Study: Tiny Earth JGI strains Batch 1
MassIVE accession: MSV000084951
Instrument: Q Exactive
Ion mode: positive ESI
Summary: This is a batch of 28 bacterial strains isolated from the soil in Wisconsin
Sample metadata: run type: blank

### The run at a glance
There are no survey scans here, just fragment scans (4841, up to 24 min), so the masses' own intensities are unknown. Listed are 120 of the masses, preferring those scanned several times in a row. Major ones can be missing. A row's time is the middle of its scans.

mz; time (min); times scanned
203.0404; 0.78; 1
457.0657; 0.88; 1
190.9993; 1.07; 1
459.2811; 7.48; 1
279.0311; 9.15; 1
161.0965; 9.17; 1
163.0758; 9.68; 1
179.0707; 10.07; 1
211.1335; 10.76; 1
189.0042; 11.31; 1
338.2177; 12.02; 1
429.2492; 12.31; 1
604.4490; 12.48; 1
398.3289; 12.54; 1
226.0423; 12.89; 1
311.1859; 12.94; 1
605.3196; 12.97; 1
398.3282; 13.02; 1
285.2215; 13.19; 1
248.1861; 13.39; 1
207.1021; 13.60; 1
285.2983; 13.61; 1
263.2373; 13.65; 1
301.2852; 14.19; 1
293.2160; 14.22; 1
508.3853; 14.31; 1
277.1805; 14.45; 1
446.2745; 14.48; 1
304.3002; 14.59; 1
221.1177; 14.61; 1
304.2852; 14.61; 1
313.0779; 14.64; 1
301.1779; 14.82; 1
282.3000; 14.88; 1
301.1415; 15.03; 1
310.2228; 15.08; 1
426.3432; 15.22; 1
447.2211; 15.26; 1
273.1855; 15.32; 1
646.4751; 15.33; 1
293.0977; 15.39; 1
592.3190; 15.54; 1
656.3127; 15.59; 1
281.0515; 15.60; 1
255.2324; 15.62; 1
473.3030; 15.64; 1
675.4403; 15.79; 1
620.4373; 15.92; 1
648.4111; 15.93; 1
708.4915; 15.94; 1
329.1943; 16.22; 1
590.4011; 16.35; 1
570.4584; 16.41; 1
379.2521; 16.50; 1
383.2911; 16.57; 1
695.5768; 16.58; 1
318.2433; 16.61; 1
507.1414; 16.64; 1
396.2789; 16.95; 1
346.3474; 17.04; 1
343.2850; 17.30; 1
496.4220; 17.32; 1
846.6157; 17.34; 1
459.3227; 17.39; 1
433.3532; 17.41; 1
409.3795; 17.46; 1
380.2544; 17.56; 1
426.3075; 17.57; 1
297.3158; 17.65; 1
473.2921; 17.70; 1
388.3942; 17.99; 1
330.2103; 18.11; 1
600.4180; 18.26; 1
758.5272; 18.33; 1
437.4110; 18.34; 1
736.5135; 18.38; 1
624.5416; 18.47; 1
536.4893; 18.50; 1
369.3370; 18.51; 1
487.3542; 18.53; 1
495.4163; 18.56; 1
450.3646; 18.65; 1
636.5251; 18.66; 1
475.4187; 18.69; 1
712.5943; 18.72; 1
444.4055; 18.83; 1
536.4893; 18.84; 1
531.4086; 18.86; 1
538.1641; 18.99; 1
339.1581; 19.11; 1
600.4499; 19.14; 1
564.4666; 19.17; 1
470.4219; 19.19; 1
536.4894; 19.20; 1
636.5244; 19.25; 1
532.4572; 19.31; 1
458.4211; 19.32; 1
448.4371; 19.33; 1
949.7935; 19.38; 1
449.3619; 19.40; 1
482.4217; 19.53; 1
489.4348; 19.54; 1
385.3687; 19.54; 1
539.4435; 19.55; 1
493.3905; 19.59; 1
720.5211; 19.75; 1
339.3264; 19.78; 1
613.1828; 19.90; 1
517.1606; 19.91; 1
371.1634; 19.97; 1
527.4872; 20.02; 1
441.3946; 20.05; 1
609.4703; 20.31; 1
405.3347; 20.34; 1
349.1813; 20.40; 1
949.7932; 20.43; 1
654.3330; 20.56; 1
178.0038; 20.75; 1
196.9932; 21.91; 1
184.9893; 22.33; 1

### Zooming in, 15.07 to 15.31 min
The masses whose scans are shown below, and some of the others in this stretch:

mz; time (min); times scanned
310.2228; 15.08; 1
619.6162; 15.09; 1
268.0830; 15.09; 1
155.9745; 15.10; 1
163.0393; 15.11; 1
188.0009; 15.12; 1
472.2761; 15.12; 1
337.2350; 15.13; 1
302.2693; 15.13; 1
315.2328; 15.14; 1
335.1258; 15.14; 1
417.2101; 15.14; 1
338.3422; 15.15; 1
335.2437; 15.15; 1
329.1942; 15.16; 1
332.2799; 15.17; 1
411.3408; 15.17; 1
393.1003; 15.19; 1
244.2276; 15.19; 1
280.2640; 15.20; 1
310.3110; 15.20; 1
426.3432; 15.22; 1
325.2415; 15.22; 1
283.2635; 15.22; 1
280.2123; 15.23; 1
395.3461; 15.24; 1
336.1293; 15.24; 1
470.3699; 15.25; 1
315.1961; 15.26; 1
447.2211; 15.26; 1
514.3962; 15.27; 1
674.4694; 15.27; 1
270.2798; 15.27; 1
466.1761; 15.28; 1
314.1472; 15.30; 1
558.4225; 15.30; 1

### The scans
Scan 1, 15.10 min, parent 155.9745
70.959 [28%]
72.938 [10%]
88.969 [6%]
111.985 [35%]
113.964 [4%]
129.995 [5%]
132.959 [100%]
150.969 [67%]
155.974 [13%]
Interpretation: Reads as inorganic or metal-containing ion. Confidence 0.80.

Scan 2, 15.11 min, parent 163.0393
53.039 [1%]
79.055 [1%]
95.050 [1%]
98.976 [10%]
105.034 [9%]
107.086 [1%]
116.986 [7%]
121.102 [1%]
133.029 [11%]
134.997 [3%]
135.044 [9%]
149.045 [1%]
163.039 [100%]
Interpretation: Tentatively 4-Methylphthalic anhydride, Cc1ccc2c(c1)C(=O)OC2=O (C9H6O3, [M+H]+). Confidence 0.52.
Chance of each structure for C9H6O3 [M+H]+: 4-Methylphthalic anhydride, Cc1ccc2c(c1)C(=O)OC2=O, p=52%; furo[2,3-g][1,3]benzodioxole, c1cc2c3c(ccc2o1)OCO3, p=4%; something else, p=44%
Peak assignments: 79.055 = C6H7+; 105.034 = C7H5O+; 133.029 = C8H5O2+; 135.044 = C8H7O2+; 163.039 = precursor

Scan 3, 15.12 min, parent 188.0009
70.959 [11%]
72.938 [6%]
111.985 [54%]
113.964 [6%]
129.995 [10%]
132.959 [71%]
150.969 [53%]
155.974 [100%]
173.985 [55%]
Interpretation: Reads as inorganic or metal-containing ion. Confidence 0.80.

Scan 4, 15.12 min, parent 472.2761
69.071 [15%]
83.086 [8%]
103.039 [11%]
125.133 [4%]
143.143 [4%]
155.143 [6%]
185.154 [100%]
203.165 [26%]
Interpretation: C20H42NO11+; most likely C20H38O11 as [M+NH4]+. No structure assigned. Confidence 0.80.
Peak assignments: 69.071 = C5H9+; 83.086 = C6H11+; 103.039 = C4H7O3+; 125.133 = C9H17+; 143.143 = C9H19O+; 155.143 = C10H19O+; 185.154 = C11H21O2+; 203.165 = C11H23O3+

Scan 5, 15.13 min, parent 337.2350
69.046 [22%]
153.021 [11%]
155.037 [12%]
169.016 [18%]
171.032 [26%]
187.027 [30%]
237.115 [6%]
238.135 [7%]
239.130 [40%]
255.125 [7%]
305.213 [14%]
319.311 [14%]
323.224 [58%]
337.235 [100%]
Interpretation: Best ion formula, uncertain: C18H34NaO4+. This ion alone may not settle the call. Some main peaks are unassigned, so the spectrum may be mixed.

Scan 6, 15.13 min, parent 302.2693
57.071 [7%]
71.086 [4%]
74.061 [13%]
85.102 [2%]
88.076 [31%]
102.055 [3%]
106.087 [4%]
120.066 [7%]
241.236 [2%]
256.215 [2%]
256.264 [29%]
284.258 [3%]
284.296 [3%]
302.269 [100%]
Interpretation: Level 3: related to the [M+H]+ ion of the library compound, CCCCCCCCCCCCCNC(CO)C(=O)O, with +CH2 (+14.0157 Da). Formula C17H35NO3, [M+H]+. The formula is firmer than the structure.
Peak assignments: 57.071 = C4H9+; 71.086 = C5H11+; 74.061 = C3H8NO+; 85.102 = C6H13+; 88.076 = C4H10NO+; 102.055 = C4H8NO2+; 120.066 = C4H10NO3+; 256.264 = C16H34NO+; 302.269 = precursor

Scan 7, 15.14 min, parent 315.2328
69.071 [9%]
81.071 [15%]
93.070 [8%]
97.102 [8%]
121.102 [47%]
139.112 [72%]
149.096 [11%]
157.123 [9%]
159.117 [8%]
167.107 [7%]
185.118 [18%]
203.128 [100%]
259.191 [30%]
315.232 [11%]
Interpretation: Ion formula C21H31O2+; adduct and structure open.

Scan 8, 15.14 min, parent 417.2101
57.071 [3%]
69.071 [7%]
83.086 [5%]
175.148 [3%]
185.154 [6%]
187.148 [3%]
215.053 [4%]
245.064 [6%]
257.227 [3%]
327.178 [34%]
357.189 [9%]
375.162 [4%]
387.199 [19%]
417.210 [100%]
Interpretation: Precursor loses CH2O to 387.199, C2H4O2 to 357.189. Low-mass fragments fit 83.086 C6H11+, 69.071 C5H9+, 57.071 C4H9+.

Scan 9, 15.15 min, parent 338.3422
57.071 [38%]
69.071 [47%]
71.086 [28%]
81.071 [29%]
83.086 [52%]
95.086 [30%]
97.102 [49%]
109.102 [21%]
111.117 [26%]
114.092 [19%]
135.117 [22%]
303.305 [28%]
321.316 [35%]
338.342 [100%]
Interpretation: Lipid FA 22:1 amide (C22H43NO, [M+H]+), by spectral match. (fatty acid amide).
Peak assignments: 57.071 = C4H9+; 69.071 = C5H9+; 71.086 = C5H11+; 81.071 = C6H9+; 83.086 = C6H11+; 95.086 = C7H11+; 97.102 = C7H13+; 109.102 = C8H13+; 111.117 = C8H15+; 114.092 = C6H12NO+; 135.117 = C10H15+; 303.305 = C22H39+; 321.316 = C22H41O+; 338.342 = precursor

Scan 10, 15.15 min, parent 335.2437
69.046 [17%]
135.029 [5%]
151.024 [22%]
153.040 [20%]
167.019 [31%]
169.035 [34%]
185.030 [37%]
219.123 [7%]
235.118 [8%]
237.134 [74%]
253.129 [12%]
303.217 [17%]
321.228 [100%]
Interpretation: Precursor loses CH4O to 303.217. Low-mass fragments fit 69.046 C3H5N2+.

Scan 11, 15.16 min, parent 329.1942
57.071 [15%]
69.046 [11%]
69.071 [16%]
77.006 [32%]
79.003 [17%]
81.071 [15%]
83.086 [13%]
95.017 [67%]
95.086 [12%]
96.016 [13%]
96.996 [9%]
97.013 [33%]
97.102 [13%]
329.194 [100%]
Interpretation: Low-mass fragments fit 97.102 C7H13+, 95.086 C7H11+, 83.086 C6H11+, 81.071 C6H9+, 69.071 C5H9+, 69.046 C3H5N2+, 57.071 C4H9+.

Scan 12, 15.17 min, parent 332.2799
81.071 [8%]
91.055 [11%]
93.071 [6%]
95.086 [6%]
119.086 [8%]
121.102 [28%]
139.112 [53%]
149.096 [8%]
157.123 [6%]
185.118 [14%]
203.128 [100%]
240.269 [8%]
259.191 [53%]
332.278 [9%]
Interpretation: Tentatively Dibutyl sebacate, CCCCOC(=O)CCCCCCCCC(=O)OCCCC (C18H34O4, [M+NH4]+). Confidence 0.50. Class: Fatty Acyls.
Chance of each structure for C18H34O4 [M+NH4]+: Dibutyl sebacate, CCCCOC(=O)CCCCCCCCC(=O)OCCCC, p=50%; 1-O-butyl 10-O-(2-methylpropyl) decanedioate, CCCCOC(=O)CCCCCCCCC(=O)OCC(C)C, p=3%; something else, p=47%
Peak assignments: 81.071 = C6H9+; 91.055 = C7H7+; 93.071 = C7H9+; 95.086 = C7H11+; 119.086 = C9H11+; 121.102 = C9H13+; 139.112 = C9H15O+; 149.096 = C10H13O+; 157.123 = C9H17O2+; 203.128 = C10H19O4+; 240.269 = C16H34N+; 259.191 = C14H27O4+; 332.278 = precursor

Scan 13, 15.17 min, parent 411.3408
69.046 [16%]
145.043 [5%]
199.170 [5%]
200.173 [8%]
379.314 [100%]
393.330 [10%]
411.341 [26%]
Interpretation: Precursor loses CH4O to 379.314. Low-mass fragments fit 69.046 C3H5N2+. Candidate ion formulas, none certain: C24H47N2OS+ 0.35.

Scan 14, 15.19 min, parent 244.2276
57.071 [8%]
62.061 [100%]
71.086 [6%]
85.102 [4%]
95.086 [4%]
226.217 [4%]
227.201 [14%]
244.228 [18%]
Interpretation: Level 2: N-lauroylethanolamine | C14H29NO2 | [M+H]+ | CCCCCCCCCCCC(=O)NCCO In shorthand, NAE 12:0. Chain, branch and double-bond positions are not determined. Class: Organic nitrogen compounds / Organonitrogen compounds.
Peak assignments: 57.071 = C4H9+; 62.061 = C2H8NO+; 71.086 = C5H11+; 95.086 = C7H11+; 226.217 = C14H28NO+; 227.201 = C14H27O2+; 244.228 = precursor

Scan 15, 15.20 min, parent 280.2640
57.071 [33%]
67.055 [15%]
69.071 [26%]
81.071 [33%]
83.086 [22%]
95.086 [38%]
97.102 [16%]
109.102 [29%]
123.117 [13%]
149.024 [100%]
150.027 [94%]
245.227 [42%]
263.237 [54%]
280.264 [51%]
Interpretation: Ion formula C18H34NO+; adduct and structure open. Confidence 0.97.
Peak assignments: 57.071 = C4H9+; 67.055 = C5H7+; 69.071 = C5H9+; 81.071 = C6H9+; 83.086 = C6H11+; 95.086 = C7H11+; 97.102 = C7H13+; 109.102 = C8H13+; 123.117 = C9H15+; 245.227 = C18H29+; 263.237 = C18H31O+; 280.264 = precursor

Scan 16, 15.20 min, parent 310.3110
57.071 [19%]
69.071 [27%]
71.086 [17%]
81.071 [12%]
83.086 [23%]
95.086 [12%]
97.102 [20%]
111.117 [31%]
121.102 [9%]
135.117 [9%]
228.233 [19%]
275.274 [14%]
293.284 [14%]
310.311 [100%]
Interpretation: Ion formula C20H40NO+; adduct and structure open. Confidence 1.00.
Peak assignments: 57.071 = C4H9+; 69.071 = C5H9+; 71.086 = C5H11+; 81.071 = C6H9+; 83.086 = C6H11+; 95.086 = C7H11+; 97.102 = C7H13+; 111.117 = C8H15+; 121.102 = C9H13+; 135.117 = C10H15+; 228.233 = C14H30NO+; 275.274 = C20H35+; 293.284 = C20H37O+; 310.311 = precursor

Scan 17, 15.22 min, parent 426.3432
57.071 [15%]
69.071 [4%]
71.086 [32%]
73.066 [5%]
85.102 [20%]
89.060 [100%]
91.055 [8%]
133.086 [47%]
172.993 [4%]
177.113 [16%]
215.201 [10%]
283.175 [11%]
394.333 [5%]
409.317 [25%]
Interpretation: [M+NH4]+ of C21H44O7; a weak lead is CCCCCCCCCOCCOCCOCCOCCOCCOCCO or something close to it. Confidence 0.51. Class: Organooxygen compounds.
Chance of each structure for C21H44O7 [M+NH4]+: CCCCCCCCCOCCOCCOCCOCCOCCOCCO, p=37%; CC(C)CCCCCCOCCOCCOCCOCCOCCOCCO (in silico), p=4%; something else, p=59%
Peak assignments: 57.071 = C4H9+; 69.071 = C5H9+; 71.086 = C5H11+; 73.066 = C4H9O+; 85.102 = C6H13+; 89.060 = C4H9O2+; 91.055 = C7H7+; 133.086 = C6H13O3+; 177.113 = C8H17O4+; 215.201 = C13H27O2+; 283.175 = C12H27O7+; 409.317 = C21H45O7+

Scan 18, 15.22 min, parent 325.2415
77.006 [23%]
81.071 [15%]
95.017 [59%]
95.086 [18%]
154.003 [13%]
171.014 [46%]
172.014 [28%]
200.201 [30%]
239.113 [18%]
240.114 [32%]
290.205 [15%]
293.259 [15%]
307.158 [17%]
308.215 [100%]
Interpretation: Precursor loses NH3 to 308.215, H2O + NH3 to 290.205. Low-mass fragments fit 95.086 C7H11+, 81.071 C6H9+.

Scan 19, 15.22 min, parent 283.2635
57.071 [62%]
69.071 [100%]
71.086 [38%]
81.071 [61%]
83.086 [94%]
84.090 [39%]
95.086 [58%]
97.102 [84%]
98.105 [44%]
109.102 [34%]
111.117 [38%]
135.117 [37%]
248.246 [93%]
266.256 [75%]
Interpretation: Ion formula C18H35O2+; adduct and structure open. Confidence 1.00.
Peak assignments: 57.071 = C4H9+; 69.071 = C5H9+; 71.086 = C5H11+; 81.071 = C6H9+; 83.086 = C6H11+; 95.086 = C7H11+; 97.102 = C7H13+; 109.102 = C8H13+; 111.117 = C8H15+; 135.117 = C10H15+

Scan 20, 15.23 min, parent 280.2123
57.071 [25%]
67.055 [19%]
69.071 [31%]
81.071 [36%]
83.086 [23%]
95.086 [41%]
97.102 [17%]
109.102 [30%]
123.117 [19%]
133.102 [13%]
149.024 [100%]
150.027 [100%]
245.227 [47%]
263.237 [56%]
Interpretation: Best ion formula, uncertain: C13H30NO5+. This spectrum alone may not be enough to confirm it. Confidence 0.62.
Peak assignments: 57.071 = C4H9+; 67.055 = C5H7+; 69.071 = C5H9+; 81.071 = C6H9+; 83.086 = C6H11+; 95.086 = C7H11+; 97.102 = C7H13+; 109.102 = C8H13+; 123.117 = C9H15+; 133.102 = C10H13+

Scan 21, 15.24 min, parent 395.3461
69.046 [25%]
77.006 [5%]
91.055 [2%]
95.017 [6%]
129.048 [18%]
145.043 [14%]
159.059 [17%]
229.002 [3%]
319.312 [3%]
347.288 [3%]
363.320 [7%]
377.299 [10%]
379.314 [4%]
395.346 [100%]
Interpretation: Precursor loses CH4O to 363.320. Low-mass fragments fit 91.055 C7H7+, 69.046 C3H5N2+.

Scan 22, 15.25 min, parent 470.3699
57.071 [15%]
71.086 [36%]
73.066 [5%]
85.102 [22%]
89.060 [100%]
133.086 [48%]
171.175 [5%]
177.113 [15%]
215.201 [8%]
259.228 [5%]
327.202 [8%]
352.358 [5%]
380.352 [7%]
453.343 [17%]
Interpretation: [M+NH4]+ of C23H48O8; a weak lead is CCCCCCCCCOCCOCCOCCOCCOCCOCCOCCO or something close to it. Confidence 0.52. Class: Organooxygen compounds.
Chance of each structure for C23H48O8 [M+NH4]+: CCCCCCCCCOCCOCCOCCOCCOCCOCCOCCO, p=41%; CCC(C)CCCCCOCCOCCOCCOCCOCCOCCOCCO (in silico), p=3%; CC(C)CCCCCCOCCOCCOCCOCCOCCOCCOCCO (in silico), p=3%; something else, p=53%
Peak assignments: 57.071 = C4H9+; 71.086 = C5H11+; 73.066 = C4H9O+; 85.102 = C6H13+; 89.060 = C4H9O2+; 133.086 = C6H13O3+; 171.175 = C11H23O+; 177.113 = C8H17O4+; 215.201 = C13H27O2+; 327.202 = C14H31O8+; 453.343 = C23H49O8+

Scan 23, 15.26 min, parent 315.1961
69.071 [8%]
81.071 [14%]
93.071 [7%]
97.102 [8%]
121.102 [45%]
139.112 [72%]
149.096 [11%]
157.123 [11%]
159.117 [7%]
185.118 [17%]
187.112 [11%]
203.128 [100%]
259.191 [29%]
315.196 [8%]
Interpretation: Ion formula C20H27O3+; adduct and structure open. Confidence 0.98.
Peak assignments: 69.071 = C5H9+; 81.071 = C6H9+; 93.071 = C7H9+; 97.102 = C7H13+; 121.102 = C9H13+; 139.112 = C9H15O+; 149.096 = C10H13O+; 157.123 = C9H17O2+; 159.117 = C12H15+; 185.118 = C10H17O3+; 187.112 = C13H15O+; 315.196 = precursor

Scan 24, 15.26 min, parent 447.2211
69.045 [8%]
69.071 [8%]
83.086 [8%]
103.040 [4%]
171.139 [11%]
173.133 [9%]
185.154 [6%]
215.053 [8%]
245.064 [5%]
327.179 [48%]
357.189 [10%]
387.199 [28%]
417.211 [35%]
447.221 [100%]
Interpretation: Precursor loses CH2O to 417.211. Low-mass fragments fit 173.133 C13H17+, 171.139 C10H19O2+, 103.040 C4H7O3+, 83.086 C6H11+, 69.071 C5H9+, 69.045 C3H5N2+. Candidate ion formulas, none certain: C25H35O5S+ 0.33; C19H36NaO10+ 0.29.

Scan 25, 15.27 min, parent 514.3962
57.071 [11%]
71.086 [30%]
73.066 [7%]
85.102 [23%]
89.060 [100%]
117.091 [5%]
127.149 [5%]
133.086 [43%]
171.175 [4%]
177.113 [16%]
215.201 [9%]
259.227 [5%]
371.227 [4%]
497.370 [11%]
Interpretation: C25H56NO9+; most likely C25H52O9 as [M+NH4]+. No structure assigned. Confidence 0.95.
Chance of each structure for C25H52O9 [M+NH4]+: CCCCCCCCCOCCOCCOCCOCCOCCOCCOCCOCCO, p=46%; CC(C)CCCCCCOCCOCCOCCOCCOCCOCCOCCOCCO (in silico), p=3%; something else, p=51%
Peak assignments: 57.071 = C4H9+; 71.086 = C5H11+; 73.066 = C4H9O+; 85.102 = C6H13+; 89.060 = C4H9O2+; 117.091 = C6H13O2+; 127.149 = C9H19+; 133.086 = C6H13O3+; 171.175 = C11H23O+; 177.113 = C8H17O4+; 215.201 = C13H27O2+; 259.227 = C15H31O3+; 497.370 = C25H53O9+

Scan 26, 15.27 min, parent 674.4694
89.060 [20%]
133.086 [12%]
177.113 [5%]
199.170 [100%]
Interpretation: Likely CCCCCCCCCC(=O)OCCOCCOCCOCCOCCOCCOCCOCCOCCOCCOCCO (C32H64O13, [M+NH4]+). Confidence 0.74.
Chance of each structure for C32H64O13 [M+NH4]+: CCCCCCCCCC(=O)OCCOCCOCCOCCOCCOCCOCCOCCOCCOCCOCCO, p=74%; something else, p=26%
Peak assignments: 89.060 = C4H9O2+ from *CCOCCO; 133.086 = C6H13O3+ from *CCOCCOCCO; 177.113 = C8H17O4+ from *CCOCCOCCOCCO; 199.170 = C12H23O2+ from *CCOC(=O)CCCCCCCCC

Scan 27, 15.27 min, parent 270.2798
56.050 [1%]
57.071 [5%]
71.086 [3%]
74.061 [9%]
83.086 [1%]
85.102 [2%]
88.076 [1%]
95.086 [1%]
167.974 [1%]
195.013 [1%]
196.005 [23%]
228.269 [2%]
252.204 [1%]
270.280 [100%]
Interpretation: C17H36NO+; most likely C17H35NO as [M+H]+. No structure assigned.

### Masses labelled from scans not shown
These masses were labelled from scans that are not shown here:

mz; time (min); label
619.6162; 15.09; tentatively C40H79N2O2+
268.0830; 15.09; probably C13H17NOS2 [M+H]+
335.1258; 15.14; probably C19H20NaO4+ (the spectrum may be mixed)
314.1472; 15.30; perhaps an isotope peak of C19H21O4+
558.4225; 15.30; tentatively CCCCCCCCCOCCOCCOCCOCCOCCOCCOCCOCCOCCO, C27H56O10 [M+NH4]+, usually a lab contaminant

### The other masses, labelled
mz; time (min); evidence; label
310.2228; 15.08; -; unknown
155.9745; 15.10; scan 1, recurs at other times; probably an inorganic or metal-containing ion (perhaps background, or a peak's tail)
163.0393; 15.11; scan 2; tentatively 4-Methylphthalic anhydride, C9H6O3 [M+H]+, usually a lab contaminant
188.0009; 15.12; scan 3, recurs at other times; probably an inorganic or metal-containing ion (perhaps background, or a peak's tail)
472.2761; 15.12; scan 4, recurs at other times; probably C20H38O11 [M+NH4]+ (perhaps background, or a peak's tail)
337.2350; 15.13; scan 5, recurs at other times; tentatively C18H34NaO4+ (the spectrum may be mixed) (perhaps background, or a peak's tail)
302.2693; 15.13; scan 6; probably C17H35NO3 [M+H]+
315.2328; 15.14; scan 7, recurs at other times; probably C21H31O2+ (perhaps background, or a peak's tail)
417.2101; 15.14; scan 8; unknown
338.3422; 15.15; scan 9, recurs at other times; putatively FA 22:1 amide, C22H43NO [M+H]+, usually a lab contaminant (perhaps background, or a peak's tail)
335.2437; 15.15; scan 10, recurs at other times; unknown (perhaps background, or a peak's tail)
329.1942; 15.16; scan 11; unknown
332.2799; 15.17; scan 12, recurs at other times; tentatively Dibutyl sebacate, C18H34O4 [M+NH4]+, usually a lab contaminant (perhaps background, or a peak's tail)
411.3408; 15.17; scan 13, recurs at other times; unknown (perhaps background, or a peak's tail)
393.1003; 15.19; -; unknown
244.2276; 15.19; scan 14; putatively N-lauroylethanolamine or an isomer, C14H29NO2 [M+H]+
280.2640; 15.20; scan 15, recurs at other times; C18H34NO+ (perhaps background, or a peak's tail)
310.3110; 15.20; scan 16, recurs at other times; C20H40NO+ (perhaps background, or a peak's tail)
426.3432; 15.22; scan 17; tentatively CCCCCCCCCOCCOCCOCCOCCOCCOCCO or an isomer, C21H44O7 [M+NH4]+, usually a lab contaminant
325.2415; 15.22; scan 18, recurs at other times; unknown (perhaps background, or a peak's tail)
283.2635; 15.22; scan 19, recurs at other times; C18H35O2+ (perhaps background, or a peak's tail)
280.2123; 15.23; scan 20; tentatively C13H30NO5+
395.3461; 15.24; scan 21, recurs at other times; unknown (perhaps background, or a peak's tail)
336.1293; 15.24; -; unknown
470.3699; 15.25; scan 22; tentatively CCCCCCCCCOCCOCCOCCOCCOCCOCCOCCO or an isomer, C23H48O8 [M+NH4]+, usually a lab contaminant
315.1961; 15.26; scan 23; C20H27O3+
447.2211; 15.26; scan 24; unknown
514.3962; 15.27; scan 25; probably C25H52O9 [M+NH4]+, in a PEG-type series, so probably a contaminant
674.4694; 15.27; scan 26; likely CCCCCCCCCC(=O)OCCOCCOCCOCCOCCOCCOCCOCCOCCOCCOCCO, C32H64O13 [M+NH4]+, usually a lab contaminant
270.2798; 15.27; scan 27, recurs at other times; probably C17H35NO [M+H]+ (perhaps background, or a peak's tail)
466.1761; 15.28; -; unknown